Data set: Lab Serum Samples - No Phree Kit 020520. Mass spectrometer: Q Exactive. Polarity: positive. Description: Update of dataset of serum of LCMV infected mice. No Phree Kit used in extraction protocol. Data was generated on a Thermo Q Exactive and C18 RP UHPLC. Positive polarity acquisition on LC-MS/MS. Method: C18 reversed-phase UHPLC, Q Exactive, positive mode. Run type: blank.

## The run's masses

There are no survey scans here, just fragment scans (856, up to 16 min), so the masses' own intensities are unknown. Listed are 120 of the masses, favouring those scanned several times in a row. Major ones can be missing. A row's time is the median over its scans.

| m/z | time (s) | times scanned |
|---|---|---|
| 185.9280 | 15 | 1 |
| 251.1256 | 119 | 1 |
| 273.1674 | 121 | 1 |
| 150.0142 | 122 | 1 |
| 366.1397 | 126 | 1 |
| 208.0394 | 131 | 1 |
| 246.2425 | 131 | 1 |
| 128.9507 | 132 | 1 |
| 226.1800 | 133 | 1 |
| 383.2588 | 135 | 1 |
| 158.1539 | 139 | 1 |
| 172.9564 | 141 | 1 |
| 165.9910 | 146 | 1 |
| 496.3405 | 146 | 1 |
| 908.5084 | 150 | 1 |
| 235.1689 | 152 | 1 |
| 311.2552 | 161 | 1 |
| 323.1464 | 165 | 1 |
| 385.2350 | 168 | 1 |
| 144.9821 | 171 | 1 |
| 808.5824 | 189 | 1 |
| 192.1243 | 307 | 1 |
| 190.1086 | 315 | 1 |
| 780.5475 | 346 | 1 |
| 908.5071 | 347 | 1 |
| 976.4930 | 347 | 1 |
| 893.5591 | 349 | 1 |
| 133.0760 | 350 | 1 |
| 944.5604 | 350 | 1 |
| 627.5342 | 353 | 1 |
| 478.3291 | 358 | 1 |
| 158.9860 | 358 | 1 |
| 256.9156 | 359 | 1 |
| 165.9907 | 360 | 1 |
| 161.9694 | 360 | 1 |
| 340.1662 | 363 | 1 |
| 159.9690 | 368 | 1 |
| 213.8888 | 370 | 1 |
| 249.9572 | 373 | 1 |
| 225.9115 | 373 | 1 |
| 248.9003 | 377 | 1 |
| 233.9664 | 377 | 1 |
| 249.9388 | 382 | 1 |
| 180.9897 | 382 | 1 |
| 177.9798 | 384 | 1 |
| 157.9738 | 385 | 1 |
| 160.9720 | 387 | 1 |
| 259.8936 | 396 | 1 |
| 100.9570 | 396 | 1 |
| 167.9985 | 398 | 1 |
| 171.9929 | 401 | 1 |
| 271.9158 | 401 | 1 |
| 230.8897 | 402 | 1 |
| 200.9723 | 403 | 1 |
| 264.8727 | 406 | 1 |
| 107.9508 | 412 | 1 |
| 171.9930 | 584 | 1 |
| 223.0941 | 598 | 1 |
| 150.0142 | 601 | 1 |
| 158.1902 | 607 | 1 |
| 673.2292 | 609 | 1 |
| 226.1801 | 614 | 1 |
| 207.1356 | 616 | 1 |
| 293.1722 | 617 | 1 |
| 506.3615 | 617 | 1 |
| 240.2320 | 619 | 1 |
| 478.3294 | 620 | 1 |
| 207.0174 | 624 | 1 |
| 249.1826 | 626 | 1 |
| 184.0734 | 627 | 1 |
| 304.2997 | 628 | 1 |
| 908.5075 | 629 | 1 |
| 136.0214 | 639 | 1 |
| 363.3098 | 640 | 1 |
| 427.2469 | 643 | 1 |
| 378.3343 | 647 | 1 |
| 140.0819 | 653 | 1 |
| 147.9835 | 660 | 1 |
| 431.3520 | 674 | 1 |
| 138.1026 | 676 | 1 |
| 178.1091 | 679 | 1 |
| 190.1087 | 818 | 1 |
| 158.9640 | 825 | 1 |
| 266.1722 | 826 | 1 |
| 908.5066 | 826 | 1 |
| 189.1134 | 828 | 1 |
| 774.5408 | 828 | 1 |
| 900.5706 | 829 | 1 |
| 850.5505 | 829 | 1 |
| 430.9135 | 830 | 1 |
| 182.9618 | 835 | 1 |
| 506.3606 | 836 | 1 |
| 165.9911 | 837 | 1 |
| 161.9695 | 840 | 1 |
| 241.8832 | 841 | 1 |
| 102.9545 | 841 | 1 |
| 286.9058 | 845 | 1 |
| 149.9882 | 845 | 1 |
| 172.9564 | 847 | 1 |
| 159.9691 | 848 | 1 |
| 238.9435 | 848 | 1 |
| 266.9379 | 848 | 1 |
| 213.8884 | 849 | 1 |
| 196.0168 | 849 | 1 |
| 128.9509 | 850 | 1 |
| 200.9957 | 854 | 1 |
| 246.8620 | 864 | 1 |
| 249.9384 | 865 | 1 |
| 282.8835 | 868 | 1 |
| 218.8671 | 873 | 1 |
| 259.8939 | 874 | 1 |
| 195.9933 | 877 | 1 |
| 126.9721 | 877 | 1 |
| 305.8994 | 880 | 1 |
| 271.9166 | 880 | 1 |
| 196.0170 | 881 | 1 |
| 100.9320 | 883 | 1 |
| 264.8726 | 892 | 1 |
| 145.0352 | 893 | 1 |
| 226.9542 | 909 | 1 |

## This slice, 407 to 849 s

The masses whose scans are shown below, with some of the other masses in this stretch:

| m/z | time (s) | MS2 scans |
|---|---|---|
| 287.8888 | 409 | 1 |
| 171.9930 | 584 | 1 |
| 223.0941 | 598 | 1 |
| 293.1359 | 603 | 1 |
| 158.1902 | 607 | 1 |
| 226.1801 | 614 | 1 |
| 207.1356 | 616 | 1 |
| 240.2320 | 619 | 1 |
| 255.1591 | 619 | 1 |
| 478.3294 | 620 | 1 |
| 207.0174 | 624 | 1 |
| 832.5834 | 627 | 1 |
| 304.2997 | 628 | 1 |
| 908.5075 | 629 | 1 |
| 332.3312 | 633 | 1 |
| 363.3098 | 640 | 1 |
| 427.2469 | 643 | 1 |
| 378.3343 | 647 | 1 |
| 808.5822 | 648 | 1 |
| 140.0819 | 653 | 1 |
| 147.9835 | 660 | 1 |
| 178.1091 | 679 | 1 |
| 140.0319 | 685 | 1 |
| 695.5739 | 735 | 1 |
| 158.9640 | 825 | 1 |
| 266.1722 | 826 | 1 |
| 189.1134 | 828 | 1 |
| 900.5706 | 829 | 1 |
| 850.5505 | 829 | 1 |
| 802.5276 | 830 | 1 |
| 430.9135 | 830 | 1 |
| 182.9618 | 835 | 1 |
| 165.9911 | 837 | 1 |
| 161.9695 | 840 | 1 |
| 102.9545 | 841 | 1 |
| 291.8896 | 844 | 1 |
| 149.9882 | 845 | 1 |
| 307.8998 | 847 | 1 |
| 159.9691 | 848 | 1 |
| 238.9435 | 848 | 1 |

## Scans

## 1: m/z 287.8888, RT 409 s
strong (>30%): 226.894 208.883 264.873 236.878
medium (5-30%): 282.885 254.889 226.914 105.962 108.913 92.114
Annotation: Likely inorganic or metal-containing ion. (p = 0.80)

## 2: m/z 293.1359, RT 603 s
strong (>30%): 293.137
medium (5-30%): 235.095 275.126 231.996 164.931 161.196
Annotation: The ion is C14H22NaO5+. (p = 0.93).
Fragment ions:
235.095 = C11H16NaO4+
275.126 = C14H20NaO4+
293.137 = C14H22NaO5+ precursor

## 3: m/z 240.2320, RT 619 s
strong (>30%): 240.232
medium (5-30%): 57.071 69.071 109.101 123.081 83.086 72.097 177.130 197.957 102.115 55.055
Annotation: The ion is C15H30NO+. (p = 0.94).
Fragment ions:
55.055 = C4H7+
57.071 = C4H9+
69.071 = C5H9+
83.086 = C6H11+
109.101 = C8H13+
123.081 = C8H11O+
240.232 = C15H30NO+ precursor

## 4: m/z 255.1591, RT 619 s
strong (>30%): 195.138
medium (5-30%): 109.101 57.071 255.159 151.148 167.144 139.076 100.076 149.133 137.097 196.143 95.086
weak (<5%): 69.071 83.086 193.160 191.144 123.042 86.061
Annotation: The ion is C14H23O4+. (p = 0.99).
Fragment ions:
57.071 = C4H9+
69.071 = C5H9+
83.086 = C6H11+
95.086 = C7H11+
109.101 = C8H13+
137.097 = C9H13O+
139.076 = C8H11O2+
149.133 = C11H17+
151.148 = C11H19+
167.144 = C11H19O+
191.144 = C13H19O+
193.160 = C13H21O+
195.138 = C12H19O2+
255.159 = C14H23O4+ precursor

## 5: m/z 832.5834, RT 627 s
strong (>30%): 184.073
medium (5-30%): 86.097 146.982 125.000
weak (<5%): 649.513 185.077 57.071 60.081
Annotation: Likely formula C48H82NO8P ([M+H]+, ion C48H83NO8P+). (p = 0.98). Class: Glycerophospholipids.
Fragment ions:
86.097 = C5H12N+
125.000 = C2H6O4P+
184.073 = C5H15NO4P+

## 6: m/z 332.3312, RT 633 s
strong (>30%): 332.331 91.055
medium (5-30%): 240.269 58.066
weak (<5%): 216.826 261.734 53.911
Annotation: The ion is C23H42N+. (p = 1.00). Class: Benzene and substituted derivatives.
Fragment ions:
58.066 = C3H8N+
91.055 = C7H7+
240.269 = C16H34N+
332.331 = C23H42N+ precursor

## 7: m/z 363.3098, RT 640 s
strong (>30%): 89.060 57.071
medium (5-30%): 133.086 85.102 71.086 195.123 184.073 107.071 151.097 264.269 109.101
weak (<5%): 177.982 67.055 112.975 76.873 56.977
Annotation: Tentative: 3,6,9,12-Tetraoxatetracosan-1-ol (C20H42O5, [M+H]+), CCCCCCCCCCCCOCCOCCOCCOCCO, or a close isomer. Branching and double-bond position are not determined by this spectrum.
Fragment ions:
57.071 = C4H9+
71.086 = C5H11+
85.102 = C6H13+
107.071 = C4H11O3+
151.097 = C6H15O4+
195.123 = C8H19O5+

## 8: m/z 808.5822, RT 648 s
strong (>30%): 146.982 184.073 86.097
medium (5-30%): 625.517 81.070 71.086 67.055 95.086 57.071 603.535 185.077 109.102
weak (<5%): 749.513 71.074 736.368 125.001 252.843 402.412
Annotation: Tentative composition C44H84NNaO8P+. (p = 0.52).
Fragment ions:
57.071 = C4H9+
67.055 = C5H7+
71.086 = C5H11+
81.070 = C6H9+
86.097 = C5H12N+
95.086 = C7H11+
109.102 = C8H13+
146.982 = C2H5NaO4P+
603.535 = C37H72NaO4+
749.513 = C41H75NaO8P+

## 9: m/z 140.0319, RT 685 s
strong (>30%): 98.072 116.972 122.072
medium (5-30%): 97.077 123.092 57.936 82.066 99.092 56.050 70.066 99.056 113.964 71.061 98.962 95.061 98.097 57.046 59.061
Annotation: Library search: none. No confident formula.

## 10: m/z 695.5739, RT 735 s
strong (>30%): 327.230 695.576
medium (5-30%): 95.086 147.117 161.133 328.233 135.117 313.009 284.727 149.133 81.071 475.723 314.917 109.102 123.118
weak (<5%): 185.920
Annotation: The ion is C47H76NaO2+.

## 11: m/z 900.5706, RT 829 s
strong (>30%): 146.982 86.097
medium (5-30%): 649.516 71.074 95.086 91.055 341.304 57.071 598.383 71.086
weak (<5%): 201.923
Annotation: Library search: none. No confident formula. Low-mass fragments fit 95.086 C7H11+, 91.055 C7H7+, 86.097 C5H12N+, 71.086 C5H11+. Often a marker: 86.097 (leucine or isoleucine immonium); isomers are possible.

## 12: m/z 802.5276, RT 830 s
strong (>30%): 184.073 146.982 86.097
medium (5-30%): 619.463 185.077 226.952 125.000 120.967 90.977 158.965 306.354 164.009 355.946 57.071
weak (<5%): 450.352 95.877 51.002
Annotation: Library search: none. No confident formula. Low-mass fragments fit 86.097 C5H12N+, 57.071 C4H9+.

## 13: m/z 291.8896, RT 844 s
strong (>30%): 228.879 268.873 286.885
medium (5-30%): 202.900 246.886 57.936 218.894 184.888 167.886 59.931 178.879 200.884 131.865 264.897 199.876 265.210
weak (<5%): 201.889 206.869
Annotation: Likely inorganic or metal-containing ion. (p = 0.80)

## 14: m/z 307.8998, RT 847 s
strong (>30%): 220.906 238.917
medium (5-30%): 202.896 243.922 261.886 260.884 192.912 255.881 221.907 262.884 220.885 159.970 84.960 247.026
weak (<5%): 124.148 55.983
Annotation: Likely inorganic or metal-containing ion. (p = 0.80)

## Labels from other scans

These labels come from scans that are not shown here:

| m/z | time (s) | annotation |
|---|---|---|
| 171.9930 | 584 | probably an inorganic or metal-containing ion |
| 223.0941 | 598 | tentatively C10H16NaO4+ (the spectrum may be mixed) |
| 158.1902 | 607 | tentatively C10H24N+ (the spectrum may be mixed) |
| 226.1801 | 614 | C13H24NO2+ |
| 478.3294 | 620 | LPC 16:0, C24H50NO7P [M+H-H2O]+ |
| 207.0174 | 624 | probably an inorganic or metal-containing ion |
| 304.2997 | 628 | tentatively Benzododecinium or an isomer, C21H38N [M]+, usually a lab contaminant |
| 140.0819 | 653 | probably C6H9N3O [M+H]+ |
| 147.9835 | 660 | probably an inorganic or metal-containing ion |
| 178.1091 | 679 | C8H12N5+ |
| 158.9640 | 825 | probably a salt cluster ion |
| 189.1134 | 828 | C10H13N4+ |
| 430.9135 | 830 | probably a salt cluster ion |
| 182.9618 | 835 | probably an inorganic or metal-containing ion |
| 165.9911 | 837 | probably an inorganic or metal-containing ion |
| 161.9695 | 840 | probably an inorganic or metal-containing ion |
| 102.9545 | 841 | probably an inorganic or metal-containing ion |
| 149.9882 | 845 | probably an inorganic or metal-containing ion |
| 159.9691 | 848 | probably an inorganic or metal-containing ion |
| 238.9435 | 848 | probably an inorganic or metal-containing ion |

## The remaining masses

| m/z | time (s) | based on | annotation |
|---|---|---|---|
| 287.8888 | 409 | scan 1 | probably an inorganic or metal-containing ion |
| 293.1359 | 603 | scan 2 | C14H22NaO5+ |
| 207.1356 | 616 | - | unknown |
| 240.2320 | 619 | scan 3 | C15H30NO+ |
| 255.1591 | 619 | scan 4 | C14H23O4+ |
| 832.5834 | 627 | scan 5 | probably C48H82NO8P [M+H]+ |
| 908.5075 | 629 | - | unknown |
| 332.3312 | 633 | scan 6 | C23H42N+ |
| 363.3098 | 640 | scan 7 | tentatively 3,6,9,12-Tetraoxatetracosan-1-ol or an isomer, C20H42O5 [M+H]+, usually a lab contaminant |
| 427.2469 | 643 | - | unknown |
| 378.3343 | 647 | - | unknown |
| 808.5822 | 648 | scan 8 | tentatively C44H84NNaO8P+ |
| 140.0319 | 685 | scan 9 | unknown |
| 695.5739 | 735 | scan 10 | probably C47H76NaO2+ |
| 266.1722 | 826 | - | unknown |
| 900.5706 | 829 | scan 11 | unknown |
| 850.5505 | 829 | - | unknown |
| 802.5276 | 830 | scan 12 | unknown |
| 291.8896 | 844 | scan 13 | probably an inorganic or metal-containing ion |
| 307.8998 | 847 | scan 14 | probably an inorganic or metal-containing ion |